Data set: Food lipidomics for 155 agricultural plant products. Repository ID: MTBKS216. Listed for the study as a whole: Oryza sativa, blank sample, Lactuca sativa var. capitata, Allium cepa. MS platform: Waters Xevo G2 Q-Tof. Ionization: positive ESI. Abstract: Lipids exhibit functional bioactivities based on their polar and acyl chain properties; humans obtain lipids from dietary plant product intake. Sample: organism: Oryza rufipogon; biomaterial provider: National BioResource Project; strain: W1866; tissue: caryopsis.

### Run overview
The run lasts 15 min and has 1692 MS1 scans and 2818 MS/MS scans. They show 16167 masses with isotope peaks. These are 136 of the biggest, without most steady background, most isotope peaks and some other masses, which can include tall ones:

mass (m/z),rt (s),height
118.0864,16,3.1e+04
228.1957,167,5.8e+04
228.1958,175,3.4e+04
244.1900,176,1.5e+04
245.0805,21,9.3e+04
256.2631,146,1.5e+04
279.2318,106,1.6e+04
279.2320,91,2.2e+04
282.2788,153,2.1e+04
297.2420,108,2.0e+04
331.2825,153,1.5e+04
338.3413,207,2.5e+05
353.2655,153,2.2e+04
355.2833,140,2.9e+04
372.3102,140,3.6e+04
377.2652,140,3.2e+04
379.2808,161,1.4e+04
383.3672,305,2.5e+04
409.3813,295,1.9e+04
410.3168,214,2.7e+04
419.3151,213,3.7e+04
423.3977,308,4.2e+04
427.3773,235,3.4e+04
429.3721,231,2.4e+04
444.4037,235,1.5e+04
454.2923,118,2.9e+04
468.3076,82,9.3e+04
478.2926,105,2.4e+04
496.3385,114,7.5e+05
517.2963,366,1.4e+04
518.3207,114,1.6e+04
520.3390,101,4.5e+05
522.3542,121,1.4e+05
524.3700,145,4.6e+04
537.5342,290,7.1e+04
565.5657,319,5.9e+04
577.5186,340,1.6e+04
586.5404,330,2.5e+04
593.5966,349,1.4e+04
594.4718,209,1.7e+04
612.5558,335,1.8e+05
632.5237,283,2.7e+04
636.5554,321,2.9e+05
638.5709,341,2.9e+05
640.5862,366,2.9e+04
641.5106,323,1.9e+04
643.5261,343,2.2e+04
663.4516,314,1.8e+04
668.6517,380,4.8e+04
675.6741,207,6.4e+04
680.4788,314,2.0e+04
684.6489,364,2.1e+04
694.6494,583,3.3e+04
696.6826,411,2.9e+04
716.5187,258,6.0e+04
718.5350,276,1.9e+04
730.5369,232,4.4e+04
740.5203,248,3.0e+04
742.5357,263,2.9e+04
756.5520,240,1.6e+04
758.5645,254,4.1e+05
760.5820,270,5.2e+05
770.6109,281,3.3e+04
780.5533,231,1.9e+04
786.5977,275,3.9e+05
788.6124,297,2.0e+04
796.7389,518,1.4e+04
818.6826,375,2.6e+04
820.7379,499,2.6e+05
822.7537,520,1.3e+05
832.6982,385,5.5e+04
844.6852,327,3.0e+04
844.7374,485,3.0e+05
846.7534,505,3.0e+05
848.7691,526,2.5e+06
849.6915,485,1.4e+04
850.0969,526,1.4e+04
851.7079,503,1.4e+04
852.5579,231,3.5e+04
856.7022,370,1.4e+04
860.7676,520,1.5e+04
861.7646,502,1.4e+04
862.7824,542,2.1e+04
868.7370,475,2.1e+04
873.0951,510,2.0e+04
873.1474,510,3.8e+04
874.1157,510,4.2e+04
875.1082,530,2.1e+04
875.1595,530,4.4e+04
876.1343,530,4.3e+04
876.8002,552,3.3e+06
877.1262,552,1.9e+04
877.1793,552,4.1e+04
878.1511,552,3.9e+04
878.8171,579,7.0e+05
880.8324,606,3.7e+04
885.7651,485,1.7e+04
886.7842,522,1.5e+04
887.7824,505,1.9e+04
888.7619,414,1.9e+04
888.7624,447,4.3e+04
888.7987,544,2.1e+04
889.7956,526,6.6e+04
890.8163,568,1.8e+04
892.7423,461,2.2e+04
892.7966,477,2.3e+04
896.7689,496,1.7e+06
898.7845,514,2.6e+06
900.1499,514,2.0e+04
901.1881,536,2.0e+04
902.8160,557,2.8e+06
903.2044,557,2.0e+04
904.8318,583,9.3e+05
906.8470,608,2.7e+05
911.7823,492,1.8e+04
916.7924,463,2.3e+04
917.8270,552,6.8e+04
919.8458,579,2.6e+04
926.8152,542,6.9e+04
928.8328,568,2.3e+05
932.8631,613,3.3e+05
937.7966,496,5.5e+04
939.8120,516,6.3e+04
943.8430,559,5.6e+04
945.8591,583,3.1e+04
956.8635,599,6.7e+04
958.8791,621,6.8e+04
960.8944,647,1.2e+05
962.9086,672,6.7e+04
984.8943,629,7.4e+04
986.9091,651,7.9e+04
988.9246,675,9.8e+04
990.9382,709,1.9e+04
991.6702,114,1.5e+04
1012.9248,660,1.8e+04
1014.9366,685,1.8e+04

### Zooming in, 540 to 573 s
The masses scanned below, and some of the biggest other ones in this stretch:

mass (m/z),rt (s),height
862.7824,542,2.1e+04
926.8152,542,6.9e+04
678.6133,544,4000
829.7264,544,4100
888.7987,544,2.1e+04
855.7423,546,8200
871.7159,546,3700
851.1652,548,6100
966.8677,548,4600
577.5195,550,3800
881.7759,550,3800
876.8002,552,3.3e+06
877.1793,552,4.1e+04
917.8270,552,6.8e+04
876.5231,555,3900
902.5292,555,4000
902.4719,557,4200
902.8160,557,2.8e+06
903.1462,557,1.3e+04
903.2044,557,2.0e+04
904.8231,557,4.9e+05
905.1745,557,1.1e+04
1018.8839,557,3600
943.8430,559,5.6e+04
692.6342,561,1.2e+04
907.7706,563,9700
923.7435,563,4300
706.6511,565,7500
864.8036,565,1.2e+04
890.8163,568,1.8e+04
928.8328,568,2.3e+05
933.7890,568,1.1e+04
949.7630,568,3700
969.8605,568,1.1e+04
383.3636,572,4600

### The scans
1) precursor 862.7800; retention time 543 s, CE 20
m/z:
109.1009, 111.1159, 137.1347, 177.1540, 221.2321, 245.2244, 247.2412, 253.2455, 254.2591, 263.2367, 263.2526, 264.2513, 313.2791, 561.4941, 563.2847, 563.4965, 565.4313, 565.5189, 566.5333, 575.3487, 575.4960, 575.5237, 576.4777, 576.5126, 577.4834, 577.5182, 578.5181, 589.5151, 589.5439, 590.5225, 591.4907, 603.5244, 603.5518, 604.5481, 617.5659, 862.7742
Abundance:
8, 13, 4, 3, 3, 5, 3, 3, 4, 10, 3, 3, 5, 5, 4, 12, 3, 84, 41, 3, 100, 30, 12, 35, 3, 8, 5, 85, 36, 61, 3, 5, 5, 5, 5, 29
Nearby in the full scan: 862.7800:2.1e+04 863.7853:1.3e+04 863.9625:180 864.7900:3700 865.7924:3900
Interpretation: Composition C54H104NO6+; not identified further. This scan alone may not settle the call.

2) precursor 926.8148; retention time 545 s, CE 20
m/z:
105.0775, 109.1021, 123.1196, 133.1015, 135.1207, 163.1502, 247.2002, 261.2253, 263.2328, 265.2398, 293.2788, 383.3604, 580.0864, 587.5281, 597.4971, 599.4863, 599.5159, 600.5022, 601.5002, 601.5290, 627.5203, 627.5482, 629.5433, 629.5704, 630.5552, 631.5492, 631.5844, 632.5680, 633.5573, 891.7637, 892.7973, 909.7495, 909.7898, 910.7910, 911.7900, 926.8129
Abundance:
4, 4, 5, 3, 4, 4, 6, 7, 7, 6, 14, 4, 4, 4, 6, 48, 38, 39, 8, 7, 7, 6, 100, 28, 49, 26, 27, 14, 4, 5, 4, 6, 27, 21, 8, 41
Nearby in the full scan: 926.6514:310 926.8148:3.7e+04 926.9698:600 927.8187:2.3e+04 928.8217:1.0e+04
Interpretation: Composition C59H108NO6+; not identified further. This scan alone may not settle the call.

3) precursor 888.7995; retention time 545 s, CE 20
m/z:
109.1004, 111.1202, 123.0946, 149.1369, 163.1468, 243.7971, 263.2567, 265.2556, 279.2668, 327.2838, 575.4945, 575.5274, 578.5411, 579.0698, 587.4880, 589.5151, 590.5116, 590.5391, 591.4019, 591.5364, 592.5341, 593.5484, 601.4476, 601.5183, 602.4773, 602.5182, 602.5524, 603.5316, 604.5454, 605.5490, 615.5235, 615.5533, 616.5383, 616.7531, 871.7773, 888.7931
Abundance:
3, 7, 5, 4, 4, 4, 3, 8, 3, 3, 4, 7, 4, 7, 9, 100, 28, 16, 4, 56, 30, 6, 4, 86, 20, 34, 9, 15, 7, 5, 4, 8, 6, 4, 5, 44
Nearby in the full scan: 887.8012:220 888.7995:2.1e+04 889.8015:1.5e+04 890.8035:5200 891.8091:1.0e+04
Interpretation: Composition C56H106NO6+; not identified further.

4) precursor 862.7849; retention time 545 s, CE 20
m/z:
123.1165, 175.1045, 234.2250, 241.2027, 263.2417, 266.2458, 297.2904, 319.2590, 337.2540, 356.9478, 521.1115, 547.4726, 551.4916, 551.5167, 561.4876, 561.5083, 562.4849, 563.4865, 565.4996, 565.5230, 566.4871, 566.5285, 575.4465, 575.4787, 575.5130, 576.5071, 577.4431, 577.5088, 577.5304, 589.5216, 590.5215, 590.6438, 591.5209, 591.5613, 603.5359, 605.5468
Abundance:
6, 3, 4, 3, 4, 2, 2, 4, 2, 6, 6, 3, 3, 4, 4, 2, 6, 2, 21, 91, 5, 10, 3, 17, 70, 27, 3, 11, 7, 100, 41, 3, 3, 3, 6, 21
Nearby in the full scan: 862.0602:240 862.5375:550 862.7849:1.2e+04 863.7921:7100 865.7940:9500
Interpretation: Composition C54H104NO6+; not identified further. This scan alone may not settle the call.

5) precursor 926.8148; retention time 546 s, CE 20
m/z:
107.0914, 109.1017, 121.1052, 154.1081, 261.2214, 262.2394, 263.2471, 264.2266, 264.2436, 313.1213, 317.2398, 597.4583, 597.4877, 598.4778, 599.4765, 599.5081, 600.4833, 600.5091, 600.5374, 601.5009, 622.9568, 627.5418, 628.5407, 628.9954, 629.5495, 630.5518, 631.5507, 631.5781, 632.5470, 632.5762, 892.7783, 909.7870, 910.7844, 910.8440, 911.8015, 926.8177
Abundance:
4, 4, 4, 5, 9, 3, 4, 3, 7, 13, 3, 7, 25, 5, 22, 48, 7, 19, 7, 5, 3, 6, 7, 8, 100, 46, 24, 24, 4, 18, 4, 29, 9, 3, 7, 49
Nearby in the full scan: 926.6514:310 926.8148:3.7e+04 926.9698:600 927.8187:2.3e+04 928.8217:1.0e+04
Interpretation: Composition C59H108NO6+; not identified further. Confidence 0.95. Likely class: Glycerolipids. This scan alone may not settle the call.
Assigned peaks: 926.8177 C59H108NO6+ (precursor); 910.7844 C58H104NO6+ (CH4 lost); 909.7870 C59H105O6+ (NH3 lost); 632.5762 C41H76O4+•; 631.5507 C40H73NO4+•; 629.5495 C41H73O4+; 600.5374 C39H70NO3+; 597.4877 C39H65O4+; 261.2214 C18H29O+

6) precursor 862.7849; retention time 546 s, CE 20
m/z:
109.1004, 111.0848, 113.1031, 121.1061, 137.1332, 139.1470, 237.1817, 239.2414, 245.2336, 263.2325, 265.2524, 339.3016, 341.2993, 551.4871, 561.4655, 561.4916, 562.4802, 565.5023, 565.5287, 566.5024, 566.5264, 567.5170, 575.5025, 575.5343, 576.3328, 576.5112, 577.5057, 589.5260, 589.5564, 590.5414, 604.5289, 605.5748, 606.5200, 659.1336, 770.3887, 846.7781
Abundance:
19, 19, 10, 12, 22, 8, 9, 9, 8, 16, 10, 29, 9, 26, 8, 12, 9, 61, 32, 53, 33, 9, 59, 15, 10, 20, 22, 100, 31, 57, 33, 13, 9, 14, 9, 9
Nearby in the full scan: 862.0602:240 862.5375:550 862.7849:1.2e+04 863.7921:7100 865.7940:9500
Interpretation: Composition C54H104NO6+; not identified further.

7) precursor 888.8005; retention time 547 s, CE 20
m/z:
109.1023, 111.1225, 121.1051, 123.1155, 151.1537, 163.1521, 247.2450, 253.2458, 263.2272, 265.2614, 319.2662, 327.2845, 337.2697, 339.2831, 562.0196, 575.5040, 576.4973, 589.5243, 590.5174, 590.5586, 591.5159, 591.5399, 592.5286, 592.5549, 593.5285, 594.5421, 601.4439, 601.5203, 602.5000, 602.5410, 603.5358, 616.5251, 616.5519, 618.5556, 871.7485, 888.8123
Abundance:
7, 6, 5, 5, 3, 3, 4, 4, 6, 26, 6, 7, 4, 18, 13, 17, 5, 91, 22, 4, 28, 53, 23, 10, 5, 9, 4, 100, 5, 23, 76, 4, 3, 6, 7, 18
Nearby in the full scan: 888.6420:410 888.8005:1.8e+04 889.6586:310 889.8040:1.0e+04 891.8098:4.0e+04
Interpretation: Composition C56H106NO6+; not identified further. This scan alone may not settle the call.

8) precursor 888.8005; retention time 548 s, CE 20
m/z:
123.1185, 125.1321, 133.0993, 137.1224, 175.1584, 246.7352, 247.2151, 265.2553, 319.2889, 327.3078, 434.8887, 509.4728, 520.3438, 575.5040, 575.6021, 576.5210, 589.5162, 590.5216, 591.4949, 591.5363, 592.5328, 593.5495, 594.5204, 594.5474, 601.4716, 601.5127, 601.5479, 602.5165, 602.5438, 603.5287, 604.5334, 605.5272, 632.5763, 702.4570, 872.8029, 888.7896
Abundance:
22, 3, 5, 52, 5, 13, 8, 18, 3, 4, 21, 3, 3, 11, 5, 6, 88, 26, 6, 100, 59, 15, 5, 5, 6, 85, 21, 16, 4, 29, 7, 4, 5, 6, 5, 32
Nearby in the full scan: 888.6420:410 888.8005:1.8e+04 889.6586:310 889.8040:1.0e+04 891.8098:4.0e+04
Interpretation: Composition C56H106NO6+; not identified further. This scan alone may not settle the call.

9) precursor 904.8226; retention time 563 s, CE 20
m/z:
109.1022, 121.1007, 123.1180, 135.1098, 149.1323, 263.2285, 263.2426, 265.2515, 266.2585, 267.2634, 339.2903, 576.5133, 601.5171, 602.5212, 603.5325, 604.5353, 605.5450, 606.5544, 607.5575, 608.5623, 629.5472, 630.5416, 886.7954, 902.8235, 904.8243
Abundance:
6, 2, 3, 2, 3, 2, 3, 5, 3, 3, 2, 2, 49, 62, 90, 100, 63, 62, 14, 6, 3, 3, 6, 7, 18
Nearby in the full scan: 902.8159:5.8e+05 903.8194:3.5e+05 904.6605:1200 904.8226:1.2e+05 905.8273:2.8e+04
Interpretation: Composition C57H108NO6+; not identified further. What was isolated is the M+2 isotope of that ion.

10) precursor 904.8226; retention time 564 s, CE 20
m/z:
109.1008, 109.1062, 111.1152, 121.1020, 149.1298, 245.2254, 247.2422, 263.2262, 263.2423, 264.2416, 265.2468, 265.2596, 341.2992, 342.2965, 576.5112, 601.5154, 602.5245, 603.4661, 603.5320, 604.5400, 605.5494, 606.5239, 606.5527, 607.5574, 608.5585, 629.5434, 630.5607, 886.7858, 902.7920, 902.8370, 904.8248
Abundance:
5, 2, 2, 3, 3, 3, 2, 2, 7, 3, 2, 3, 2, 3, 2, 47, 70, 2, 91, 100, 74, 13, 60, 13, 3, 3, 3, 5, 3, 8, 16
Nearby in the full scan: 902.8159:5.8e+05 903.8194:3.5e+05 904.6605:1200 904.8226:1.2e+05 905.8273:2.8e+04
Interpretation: Tentative composition C57H108NO6+.

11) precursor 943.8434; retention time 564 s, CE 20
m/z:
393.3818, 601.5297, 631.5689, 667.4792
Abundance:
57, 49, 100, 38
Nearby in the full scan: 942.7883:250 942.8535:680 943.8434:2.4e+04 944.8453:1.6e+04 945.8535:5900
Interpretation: Tentative composition C59H111N2O6+. This ion alone may not settle the call. Confidence 0.89.
Assigned peaks: 631.5689 C41H75O4+; 601.5297 C38H69N2O3+

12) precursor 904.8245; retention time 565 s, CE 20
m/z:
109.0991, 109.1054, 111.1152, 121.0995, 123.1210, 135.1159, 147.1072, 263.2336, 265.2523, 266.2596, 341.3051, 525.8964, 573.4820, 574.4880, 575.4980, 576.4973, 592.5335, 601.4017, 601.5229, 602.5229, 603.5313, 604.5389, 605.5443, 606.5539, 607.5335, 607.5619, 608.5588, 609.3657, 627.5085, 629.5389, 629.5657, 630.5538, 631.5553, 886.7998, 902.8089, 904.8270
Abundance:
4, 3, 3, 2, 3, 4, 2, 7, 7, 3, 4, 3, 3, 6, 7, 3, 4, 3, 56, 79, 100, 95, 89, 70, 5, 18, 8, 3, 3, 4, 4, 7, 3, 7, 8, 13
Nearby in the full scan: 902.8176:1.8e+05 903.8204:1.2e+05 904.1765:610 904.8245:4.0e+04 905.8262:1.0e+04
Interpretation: Composition C57H108NO6+; not identified further. What was isolated is the M+2 isotope of that ion.

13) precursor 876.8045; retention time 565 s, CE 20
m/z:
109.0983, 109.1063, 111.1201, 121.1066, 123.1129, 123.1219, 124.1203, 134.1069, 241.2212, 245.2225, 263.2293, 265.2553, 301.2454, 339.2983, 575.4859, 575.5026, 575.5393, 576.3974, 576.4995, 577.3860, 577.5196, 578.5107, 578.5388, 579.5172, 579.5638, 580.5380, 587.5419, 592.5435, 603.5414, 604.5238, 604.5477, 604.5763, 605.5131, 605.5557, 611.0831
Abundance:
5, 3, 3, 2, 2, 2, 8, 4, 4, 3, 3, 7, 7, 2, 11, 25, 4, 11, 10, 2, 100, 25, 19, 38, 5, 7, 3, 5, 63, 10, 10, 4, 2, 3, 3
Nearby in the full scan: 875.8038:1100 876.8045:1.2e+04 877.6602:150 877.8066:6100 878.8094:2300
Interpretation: Composition C55H106NO6+; not identified further. Confidence 0.94. Likely class: Glycerolipids. This scan alone may not settle the call.
Assigned peaks: 577.5196 C37H69O4+; 576.4995 C36H66NO4+; 575.5393 C38H71O3+; 575.5026 C37H67O4+

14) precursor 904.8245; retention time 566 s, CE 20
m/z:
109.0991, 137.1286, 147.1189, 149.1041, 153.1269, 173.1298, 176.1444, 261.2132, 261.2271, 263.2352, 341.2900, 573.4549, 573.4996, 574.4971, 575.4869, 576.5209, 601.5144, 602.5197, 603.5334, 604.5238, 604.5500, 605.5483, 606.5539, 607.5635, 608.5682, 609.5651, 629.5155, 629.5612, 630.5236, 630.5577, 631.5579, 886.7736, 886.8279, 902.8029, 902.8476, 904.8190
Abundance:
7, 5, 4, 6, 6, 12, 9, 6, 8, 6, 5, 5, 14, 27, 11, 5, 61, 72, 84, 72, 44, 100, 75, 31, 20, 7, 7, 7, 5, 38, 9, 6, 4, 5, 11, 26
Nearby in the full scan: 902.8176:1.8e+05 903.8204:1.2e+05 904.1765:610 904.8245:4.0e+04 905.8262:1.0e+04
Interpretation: Composition C57H108NO6+; not identified further. What was isolated is the M+2 isotope of that ion.

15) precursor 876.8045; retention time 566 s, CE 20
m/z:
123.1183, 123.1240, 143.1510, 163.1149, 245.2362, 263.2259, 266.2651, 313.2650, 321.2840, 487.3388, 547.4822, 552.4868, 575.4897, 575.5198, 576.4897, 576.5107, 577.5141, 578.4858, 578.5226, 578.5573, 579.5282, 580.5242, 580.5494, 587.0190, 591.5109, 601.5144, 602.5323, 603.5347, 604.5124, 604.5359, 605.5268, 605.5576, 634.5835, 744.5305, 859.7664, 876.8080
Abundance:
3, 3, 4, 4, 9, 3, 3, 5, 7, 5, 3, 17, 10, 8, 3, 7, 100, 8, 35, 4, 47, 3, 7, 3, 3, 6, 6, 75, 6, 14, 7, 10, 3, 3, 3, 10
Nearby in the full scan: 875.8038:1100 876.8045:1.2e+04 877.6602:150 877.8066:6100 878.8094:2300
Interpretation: Composition C55H106NO6+; not identified further. This scan alone may not settle the call.

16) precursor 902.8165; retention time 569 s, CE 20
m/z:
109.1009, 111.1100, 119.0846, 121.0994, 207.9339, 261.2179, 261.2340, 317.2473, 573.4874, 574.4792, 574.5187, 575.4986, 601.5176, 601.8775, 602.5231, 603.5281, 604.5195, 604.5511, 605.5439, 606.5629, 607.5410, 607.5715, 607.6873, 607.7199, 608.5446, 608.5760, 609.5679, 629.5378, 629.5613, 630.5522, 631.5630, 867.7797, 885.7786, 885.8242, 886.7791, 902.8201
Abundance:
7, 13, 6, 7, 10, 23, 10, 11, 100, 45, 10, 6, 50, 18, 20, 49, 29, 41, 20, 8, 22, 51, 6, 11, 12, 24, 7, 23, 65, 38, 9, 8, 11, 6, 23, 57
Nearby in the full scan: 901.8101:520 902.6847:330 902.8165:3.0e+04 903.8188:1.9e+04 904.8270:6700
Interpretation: Composition C57H108NO6+; not identified further. This scan alone may not settle the call.

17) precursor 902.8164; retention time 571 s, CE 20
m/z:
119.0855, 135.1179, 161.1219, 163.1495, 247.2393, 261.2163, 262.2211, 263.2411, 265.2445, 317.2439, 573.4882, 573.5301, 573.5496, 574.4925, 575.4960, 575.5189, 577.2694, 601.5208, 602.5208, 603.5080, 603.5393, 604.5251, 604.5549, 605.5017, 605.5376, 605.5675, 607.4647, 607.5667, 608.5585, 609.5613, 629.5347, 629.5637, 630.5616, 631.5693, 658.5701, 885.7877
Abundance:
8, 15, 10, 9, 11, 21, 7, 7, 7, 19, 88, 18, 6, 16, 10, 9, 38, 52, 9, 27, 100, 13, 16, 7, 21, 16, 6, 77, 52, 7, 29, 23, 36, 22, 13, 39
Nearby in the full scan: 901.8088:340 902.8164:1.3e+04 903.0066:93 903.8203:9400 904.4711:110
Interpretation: Composition C57H108NO6+; not identified further. Confidence 0.96. Likely class: Glycerolipids.
Assigned peaks: 885.7877 C57H105O6+ (NH3 lost); 631.5693 C41H75O4+; 630.5616 C41H74O4+•; 629.5347 C40H71NO4+•; 608.5585 C38H74NO4+; 607.5667 C39H75O4+; 605.5376 C38H71NO4+•; 601.5208 C39H69O4+; 573.4882 C37H65O4+; 119.0855 C9H11+

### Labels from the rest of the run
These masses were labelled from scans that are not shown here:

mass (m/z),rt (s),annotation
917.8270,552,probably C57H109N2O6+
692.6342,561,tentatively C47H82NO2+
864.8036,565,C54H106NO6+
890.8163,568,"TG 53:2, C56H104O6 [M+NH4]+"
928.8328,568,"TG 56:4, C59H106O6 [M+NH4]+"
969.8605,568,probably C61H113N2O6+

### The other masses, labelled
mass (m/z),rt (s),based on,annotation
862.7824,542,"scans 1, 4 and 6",probably C54H104NO6+
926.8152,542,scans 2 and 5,probably C59H108NO6+
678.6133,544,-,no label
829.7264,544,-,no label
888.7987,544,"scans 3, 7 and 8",probably C56H106NO6+
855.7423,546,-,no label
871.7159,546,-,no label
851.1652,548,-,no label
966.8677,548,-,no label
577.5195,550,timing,probably an in-source fragment of the molecule that gives 876.8002 (C55H106NO6+)
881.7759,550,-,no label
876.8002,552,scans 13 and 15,probably C55H106NO6+
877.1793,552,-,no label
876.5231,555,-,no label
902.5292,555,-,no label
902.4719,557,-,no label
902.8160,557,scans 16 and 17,probably C57H108NO6+
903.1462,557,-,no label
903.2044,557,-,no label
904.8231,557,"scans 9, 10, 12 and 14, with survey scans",probably an isotope peak of 902.8160
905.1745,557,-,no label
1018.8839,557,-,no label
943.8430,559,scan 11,tentatively C59H111N2O6+
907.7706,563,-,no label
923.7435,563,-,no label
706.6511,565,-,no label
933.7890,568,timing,probably [M+Na]+ of the molecule that gives 928.8328 (TG 56:4)
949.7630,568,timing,probably [M+K]+ of the molecule that gives 928.8328 (TG 56:4)
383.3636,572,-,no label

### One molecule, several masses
- At 568 s, 3 masses probably come from one molecule, TG 56:4 (C59H106O6): 928.8328 [M+NH4]+, 933.7890 [M+Na]+ and 949.7630 [M+K]+.